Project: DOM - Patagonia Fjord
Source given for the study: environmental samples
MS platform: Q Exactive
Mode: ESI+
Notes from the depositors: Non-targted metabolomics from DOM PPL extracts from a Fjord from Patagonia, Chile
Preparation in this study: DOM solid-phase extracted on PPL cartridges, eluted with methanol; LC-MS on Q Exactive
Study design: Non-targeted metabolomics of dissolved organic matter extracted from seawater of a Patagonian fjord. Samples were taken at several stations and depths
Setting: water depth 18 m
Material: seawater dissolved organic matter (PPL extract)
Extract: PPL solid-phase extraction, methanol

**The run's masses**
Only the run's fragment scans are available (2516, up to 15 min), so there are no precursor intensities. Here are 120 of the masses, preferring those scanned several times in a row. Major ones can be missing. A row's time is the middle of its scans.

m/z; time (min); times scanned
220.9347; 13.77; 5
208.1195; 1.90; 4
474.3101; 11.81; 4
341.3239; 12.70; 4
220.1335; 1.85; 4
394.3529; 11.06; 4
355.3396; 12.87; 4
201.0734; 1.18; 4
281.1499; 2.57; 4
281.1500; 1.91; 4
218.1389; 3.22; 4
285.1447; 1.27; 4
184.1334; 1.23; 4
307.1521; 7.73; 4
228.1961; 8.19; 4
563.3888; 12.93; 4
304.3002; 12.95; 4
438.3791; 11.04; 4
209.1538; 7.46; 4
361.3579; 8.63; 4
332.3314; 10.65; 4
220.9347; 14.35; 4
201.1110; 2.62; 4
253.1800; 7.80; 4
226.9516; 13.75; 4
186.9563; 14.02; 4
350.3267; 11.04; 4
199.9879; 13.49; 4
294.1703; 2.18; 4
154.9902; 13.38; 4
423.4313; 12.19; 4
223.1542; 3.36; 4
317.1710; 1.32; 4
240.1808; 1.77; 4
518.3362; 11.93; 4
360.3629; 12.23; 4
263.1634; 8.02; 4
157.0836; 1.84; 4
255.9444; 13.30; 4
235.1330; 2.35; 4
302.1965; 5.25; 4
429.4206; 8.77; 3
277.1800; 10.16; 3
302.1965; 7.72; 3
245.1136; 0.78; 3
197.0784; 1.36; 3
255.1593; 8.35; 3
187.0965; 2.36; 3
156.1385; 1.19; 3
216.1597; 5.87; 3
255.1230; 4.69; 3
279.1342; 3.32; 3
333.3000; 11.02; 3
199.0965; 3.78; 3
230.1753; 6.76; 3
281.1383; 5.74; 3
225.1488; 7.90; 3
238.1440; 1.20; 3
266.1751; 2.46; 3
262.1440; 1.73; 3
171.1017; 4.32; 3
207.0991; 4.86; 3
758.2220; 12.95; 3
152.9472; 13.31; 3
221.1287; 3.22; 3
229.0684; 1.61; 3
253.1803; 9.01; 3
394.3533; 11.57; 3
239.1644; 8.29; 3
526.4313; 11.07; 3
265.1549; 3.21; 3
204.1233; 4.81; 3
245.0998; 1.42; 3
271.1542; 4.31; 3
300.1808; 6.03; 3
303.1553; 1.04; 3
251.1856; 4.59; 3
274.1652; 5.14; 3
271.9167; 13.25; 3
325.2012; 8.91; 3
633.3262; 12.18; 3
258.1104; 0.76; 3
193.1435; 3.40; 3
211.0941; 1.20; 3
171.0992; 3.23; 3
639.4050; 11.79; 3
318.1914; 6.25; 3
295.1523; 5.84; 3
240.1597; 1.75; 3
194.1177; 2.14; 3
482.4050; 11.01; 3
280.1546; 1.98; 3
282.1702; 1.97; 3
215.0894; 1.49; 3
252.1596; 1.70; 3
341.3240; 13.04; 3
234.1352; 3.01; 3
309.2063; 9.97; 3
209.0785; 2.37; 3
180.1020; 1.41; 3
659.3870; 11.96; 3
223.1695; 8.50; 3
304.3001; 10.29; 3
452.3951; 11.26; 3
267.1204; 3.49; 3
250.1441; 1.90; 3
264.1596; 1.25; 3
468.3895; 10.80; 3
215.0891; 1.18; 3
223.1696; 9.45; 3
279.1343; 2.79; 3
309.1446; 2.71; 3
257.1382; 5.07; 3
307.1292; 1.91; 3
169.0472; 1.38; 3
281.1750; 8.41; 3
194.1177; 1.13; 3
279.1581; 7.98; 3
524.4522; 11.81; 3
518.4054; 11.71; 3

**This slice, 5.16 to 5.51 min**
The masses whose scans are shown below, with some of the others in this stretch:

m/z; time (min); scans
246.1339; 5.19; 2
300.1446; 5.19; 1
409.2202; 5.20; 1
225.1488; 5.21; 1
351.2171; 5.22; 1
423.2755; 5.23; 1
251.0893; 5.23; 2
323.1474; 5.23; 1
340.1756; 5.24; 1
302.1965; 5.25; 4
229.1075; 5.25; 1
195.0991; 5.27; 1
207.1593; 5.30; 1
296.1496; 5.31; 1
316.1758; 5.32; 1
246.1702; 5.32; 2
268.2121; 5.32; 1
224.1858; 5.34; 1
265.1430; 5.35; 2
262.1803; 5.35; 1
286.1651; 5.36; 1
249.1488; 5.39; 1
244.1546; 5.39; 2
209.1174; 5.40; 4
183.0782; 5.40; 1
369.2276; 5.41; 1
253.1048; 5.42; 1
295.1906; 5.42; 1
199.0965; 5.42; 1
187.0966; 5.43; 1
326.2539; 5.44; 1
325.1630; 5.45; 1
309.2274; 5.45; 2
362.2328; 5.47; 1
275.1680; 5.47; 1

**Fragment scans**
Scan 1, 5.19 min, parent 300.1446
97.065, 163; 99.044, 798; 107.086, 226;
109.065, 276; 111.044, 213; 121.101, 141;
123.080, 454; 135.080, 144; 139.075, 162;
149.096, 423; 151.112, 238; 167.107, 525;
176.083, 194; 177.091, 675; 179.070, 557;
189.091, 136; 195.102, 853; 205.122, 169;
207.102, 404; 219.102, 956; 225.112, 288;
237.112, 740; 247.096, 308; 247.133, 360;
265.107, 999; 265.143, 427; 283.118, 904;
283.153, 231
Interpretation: Likely formula C14H18O6 ([M+NH4]+, ion C14H22NO6+).

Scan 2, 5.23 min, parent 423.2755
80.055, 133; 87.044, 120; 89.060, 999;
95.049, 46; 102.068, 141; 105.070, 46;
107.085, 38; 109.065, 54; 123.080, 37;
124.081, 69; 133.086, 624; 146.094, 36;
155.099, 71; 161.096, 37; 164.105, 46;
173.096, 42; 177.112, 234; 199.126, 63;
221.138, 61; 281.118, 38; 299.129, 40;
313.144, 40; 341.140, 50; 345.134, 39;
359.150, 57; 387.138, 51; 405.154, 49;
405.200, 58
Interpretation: Fragments with one fitting formula: 109.065 C7H9O+, 89.060 C4H9O2+, 87.044 C4H7O2+. Possible markers: 89.060 (polyethylene glycol unit). Formula candidates: C24H39O6+ 0.10. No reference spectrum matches.

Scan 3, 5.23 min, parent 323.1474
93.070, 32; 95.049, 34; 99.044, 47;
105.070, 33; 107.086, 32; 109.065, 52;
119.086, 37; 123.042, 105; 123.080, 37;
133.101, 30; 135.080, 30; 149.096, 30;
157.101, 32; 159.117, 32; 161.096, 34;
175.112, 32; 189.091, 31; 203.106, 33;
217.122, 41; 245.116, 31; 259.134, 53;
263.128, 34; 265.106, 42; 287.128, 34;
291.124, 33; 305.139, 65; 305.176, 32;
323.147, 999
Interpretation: Likely formula C15H24O6 ([M+Na]+, ion C15H24NaO6+). A better scan would help confirm this.

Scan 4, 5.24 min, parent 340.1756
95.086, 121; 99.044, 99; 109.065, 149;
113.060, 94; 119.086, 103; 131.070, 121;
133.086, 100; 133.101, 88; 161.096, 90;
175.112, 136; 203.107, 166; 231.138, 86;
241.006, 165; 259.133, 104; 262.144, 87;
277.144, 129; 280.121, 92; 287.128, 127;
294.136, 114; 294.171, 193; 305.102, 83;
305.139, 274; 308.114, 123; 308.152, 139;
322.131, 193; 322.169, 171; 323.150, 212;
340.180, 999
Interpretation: Losses from the precursor: NH3 to 323.150, H2O + NH3 to 305.139, CH2O2 to 294.171. Fragments with one fitting formula: 131.070 C6H11O3+, 119.086 C9H11+, 109.065 C7H9O+, 99.044 C5H7O2+, 95.086 C7H11+. Formula: undetermined. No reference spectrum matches.

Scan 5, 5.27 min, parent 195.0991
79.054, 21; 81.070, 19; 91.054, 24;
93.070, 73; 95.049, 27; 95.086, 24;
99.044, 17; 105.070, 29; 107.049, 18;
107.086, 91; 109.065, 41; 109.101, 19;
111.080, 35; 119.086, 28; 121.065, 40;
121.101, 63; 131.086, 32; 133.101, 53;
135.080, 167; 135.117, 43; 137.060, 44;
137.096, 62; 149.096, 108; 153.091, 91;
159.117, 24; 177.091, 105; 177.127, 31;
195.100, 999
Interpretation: Best ion formula, uncertain: C9H16NaO3+.

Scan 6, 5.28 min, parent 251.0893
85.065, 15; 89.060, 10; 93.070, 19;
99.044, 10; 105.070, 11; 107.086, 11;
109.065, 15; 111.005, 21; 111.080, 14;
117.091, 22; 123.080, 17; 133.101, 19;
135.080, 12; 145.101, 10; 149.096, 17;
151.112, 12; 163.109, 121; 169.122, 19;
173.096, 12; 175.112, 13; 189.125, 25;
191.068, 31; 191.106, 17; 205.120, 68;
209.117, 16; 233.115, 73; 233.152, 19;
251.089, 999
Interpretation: Losses from the precursor: C2H4O2 to 191.068. Likely formula C11H16O5 ([M+Na]+, ion C11H16NaO5+).

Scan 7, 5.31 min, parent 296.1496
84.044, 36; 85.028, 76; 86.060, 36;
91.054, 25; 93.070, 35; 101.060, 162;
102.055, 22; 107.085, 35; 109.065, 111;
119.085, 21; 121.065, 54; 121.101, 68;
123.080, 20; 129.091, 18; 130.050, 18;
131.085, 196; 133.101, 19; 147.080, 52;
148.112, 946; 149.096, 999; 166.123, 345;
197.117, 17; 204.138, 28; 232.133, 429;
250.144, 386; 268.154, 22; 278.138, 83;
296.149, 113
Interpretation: Likely formula C15H21NO5 ([M+H]+, ion C15H22NO5+).
Candidates for C15H21NO5 [M+H]+, with the chance of each: CC(NC(CCC(=O)O)C(=O)O)=C1C(=O)CC2C1C2(C)C (in silico), p=0.10 | not listed, p=0.90

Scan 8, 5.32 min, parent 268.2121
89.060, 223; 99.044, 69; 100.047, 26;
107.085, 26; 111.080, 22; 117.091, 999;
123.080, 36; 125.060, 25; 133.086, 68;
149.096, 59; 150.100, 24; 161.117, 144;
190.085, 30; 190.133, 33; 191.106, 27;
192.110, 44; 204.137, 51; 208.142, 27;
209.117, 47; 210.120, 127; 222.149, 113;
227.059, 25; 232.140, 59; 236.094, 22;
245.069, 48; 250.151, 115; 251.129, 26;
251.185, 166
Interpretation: Likely formula C12H26O5 ([M+NH4]+, ion C12H30NO5+). Class: Organooxygen compounds.
Candidates for C12H26O5 [M+NH4]+, with the chance of each: 3,6,9,12,15-Pentaoxaheptadecane, CCOCCOCCOCCOCCOCC, p=0.27 | not listed, p=0.73

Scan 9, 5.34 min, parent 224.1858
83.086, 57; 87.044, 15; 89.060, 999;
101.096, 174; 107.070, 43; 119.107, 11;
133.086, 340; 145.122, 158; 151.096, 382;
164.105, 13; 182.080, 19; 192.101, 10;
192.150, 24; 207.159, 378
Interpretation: C10H22O4, seen as [M+NH4]+; assigned to Triethylene glycol monobutyl ether, CCCCOCCOCCOCCO. Class: Organooxygen compounds.
Candidates for C10H22O4 [M+NH4]+, with the chance of each: Triethylene glycol monobutyl ether, CCCCOCCOCCOCCO, p=0.96 | not listed, p=0.04

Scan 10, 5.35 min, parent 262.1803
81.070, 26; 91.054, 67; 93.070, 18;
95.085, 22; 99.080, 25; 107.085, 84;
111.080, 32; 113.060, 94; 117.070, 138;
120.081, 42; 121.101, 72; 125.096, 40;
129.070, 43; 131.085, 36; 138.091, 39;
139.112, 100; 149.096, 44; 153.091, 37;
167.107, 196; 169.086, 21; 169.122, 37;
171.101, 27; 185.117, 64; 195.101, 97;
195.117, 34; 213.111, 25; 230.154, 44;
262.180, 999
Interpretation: Composition C16H24NO2+; not identified further.

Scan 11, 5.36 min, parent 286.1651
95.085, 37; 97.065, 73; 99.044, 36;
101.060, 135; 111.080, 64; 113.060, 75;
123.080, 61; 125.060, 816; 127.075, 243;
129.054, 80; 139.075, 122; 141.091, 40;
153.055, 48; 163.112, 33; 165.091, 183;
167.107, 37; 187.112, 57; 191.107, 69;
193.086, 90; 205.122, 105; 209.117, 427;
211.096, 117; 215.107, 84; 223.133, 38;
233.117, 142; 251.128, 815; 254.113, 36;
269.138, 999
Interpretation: Likely formula C14H20O5 ([M+NH4]+, ion C14H24NO5+).
Candidates for C14H20O5 [M+NH4]+, with the chance of each: CC1(C2CCC(C3(C)CCC(=O)O3)O2)CCC(=O)O1, p=0.47 | not listed, p=0.53

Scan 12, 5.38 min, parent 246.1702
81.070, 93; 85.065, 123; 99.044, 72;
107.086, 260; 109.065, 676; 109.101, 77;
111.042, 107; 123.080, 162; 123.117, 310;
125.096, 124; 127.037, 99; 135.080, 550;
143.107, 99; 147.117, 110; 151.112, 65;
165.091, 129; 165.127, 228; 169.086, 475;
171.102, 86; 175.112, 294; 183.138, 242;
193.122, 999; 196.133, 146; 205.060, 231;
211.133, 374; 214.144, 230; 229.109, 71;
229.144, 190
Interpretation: Composition C12H24NO4+; not identified further.

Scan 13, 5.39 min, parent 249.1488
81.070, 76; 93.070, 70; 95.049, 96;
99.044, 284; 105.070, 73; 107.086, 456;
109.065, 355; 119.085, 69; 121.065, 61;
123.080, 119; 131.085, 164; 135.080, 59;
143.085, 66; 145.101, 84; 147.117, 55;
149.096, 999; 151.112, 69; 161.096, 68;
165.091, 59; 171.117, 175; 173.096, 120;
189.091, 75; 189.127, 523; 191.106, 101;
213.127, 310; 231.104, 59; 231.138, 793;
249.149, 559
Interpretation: Composition C15H21O3+; not identified further.

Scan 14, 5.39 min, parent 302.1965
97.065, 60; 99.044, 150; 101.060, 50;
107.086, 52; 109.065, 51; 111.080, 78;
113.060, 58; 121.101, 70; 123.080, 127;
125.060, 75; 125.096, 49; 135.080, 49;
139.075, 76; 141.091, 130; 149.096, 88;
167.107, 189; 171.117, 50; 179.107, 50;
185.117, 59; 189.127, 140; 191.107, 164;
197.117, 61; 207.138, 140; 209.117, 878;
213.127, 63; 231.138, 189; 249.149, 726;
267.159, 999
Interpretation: Composition C15H28NO5+; not identified further.

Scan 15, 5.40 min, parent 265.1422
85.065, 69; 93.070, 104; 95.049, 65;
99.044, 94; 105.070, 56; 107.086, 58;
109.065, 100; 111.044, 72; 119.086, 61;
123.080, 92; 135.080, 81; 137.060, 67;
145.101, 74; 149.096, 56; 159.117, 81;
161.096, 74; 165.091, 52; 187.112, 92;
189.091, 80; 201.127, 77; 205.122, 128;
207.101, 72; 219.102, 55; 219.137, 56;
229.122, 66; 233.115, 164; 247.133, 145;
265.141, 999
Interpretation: Losses from the precursor: CH4O to 233.115, CH2O2 to 219.137. Fragments with one fitting formula: 159.117 C12H15+, 135.080 C9H11O+, 109.065 C7H9O+, 99.044 C5H7O2+, 93.070 C7H9+. Formula: undetermined. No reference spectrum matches.

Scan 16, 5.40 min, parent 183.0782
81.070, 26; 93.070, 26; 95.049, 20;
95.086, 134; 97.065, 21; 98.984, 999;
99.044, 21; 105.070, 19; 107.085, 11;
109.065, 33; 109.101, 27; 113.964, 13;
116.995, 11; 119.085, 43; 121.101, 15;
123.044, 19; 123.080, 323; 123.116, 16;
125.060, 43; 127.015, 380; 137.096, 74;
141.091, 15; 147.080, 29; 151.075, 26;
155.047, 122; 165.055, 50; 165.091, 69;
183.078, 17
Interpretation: Losses from the precursor: C2H4 to 155.047, C4H8 to 127.015. Tentatively Triethyl phosphate, CCOP(=O)(OCC)OCC or a related isomer (C6H15O4P, [M+H]+). A better scan would help confirm this.
Candidates for C6H15O4P [M+H]+, with the chance of each: Triethyl phosphate, CCOP(=O)(OCC)OCC, p=0.45 | not listed, p=0.55

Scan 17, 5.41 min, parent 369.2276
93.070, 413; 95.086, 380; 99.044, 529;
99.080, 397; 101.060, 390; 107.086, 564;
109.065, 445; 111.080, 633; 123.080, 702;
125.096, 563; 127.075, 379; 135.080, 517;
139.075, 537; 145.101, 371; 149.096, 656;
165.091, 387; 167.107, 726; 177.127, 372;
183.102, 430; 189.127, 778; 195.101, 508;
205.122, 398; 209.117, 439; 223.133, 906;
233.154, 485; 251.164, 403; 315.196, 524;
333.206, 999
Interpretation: Composition C20H33O6+; not identified further.

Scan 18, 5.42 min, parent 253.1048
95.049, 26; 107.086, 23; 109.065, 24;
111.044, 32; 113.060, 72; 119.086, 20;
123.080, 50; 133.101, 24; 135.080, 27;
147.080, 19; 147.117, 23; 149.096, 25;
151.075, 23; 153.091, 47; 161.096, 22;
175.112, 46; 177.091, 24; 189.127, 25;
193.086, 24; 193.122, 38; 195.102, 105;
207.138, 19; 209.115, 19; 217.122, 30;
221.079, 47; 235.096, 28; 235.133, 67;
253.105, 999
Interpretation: Losses from the precursor: CH4O to 221.079, CO2 to 209.115. Best ion formula, uncertain: C11H18NaO5+.

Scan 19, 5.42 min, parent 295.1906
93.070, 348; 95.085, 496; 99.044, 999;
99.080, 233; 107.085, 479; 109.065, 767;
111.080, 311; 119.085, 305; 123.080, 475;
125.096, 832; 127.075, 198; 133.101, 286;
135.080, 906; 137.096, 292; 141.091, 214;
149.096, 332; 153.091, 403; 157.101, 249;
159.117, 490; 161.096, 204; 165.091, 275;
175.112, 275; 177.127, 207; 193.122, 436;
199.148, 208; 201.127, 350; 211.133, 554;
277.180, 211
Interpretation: Likely formula C17H26O4 ([M+H]+, ion C17H27O4+).

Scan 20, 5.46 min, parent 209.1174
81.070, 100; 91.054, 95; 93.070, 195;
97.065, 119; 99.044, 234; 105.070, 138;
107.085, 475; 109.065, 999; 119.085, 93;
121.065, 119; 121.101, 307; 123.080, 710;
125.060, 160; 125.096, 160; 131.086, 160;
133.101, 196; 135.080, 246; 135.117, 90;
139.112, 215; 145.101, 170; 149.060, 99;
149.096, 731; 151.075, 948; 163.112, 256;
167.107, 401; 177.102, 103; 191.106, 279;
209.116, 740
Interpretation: Composition C12H17O3+; not identified further.

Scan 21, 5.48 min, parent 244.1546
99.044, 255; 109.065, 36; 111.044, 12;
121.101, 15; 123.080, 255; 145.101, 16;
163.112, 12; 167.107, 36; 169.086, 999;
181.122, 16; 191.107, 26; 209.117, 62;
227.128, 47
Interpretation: Composition C12H22NO4+; not identified further.

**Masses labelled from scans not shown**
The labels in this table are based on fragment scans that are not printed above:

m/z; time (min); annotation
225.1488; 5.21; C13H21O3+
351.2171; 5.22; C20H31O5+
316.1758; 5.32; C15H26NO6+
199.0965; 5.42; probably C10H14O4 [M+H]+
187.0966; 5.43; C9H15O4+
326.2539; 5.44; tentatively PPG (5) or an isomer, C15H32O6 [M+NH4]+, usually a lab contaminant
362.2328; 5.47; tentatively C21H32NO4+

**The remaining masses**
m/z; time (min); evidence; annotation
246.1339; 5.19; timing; probably [M+NH4]+ of the molecule that gives 251.0893 (C11H16O5)
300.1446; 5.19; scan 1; probably C14H18O6 [M+NH4]+
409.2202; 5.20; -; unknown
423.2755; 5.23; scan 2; unknown
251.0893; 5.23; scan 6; probably C11H16O5 [M+Na]+
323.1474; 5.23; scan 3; probably C15H24O6 [M+Na]+
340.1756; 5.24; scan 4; unknown
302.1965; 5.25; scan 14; C15H28NO5+
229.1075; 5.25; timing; probably [M+H]+ of the molecule that gives 251.0893 (C11H16O5)
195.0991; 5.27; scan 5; tentatively C9H16NaO3+
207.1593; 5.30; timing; probably [M+H]+ of the molecule that gives 224.1858 (Triethylene glycol monobutyl ether), usually a lab contaminant
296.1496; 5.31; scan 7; probably C15H21NO5 [M+H]+
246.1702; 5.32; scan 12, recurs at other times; C12H24NO4+ (perhaps background, or a peak's tail)
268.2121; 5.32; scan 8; probably C12H26O5 [M+NH4]+
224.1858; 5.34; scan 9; Triethylene glycol monobutyl ether, C10H22O4 [M+NH4]+, usually a lab contaminant
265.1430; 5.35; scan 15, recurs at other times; unknown (perhaps background, or a peak's tail)
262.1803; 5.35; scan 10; C16H24NO2+
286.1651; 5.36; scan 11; probably C14H20O5 [M+NH4]+
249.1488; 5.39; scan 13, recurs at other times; C15H21O3+ (perhaps background, or a peak's tail)
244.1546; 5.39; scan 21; C12H22NO4+
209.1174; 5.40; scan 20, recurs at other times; C12H17O3+ (perhaps background, or a peak's tail)
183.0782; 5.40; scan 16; tentatively Triethyl phosphate or an isomer, C6H15O4P [M+H]+, usually a lab contaminant
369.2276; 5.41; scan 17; C20H33O6+
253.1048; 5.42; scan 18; tentatively C11H18NaO5+
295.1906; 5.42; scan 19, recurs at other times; probably C17H26O4 [M+H]+ (perhaps background, or a peak's tail)
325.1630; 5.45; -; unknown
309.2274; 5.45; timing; probably [M+H]+ of the molecule that gives 326.2539 (tentatively PPG (5) or an isomer), usually a lab contaminant
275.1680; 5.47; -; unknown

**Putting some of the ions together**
- At 5.23 min, 3 masses probably come from one molecule, C11H16O5: 251.0893 [M+Na]+, 229.1075 [M+H]+ and 246.1339 [M+NH4]+.
- At 5.34 min, 2 masses probably come from one molecule, Triethylene glycol monobutyl ether (C10H22O4), usually a lab contaminant: 224.1858 [M+NH4]+ and 207.1593 [M+H]+.
- At 5.44 min, 2 masses probably come from one molecule, tentatively PPG (5) or an isomer (C15H32O6), usually a lab contaminant: 326.2539 [M+NH4]+ and 309.2274 [M+H]+.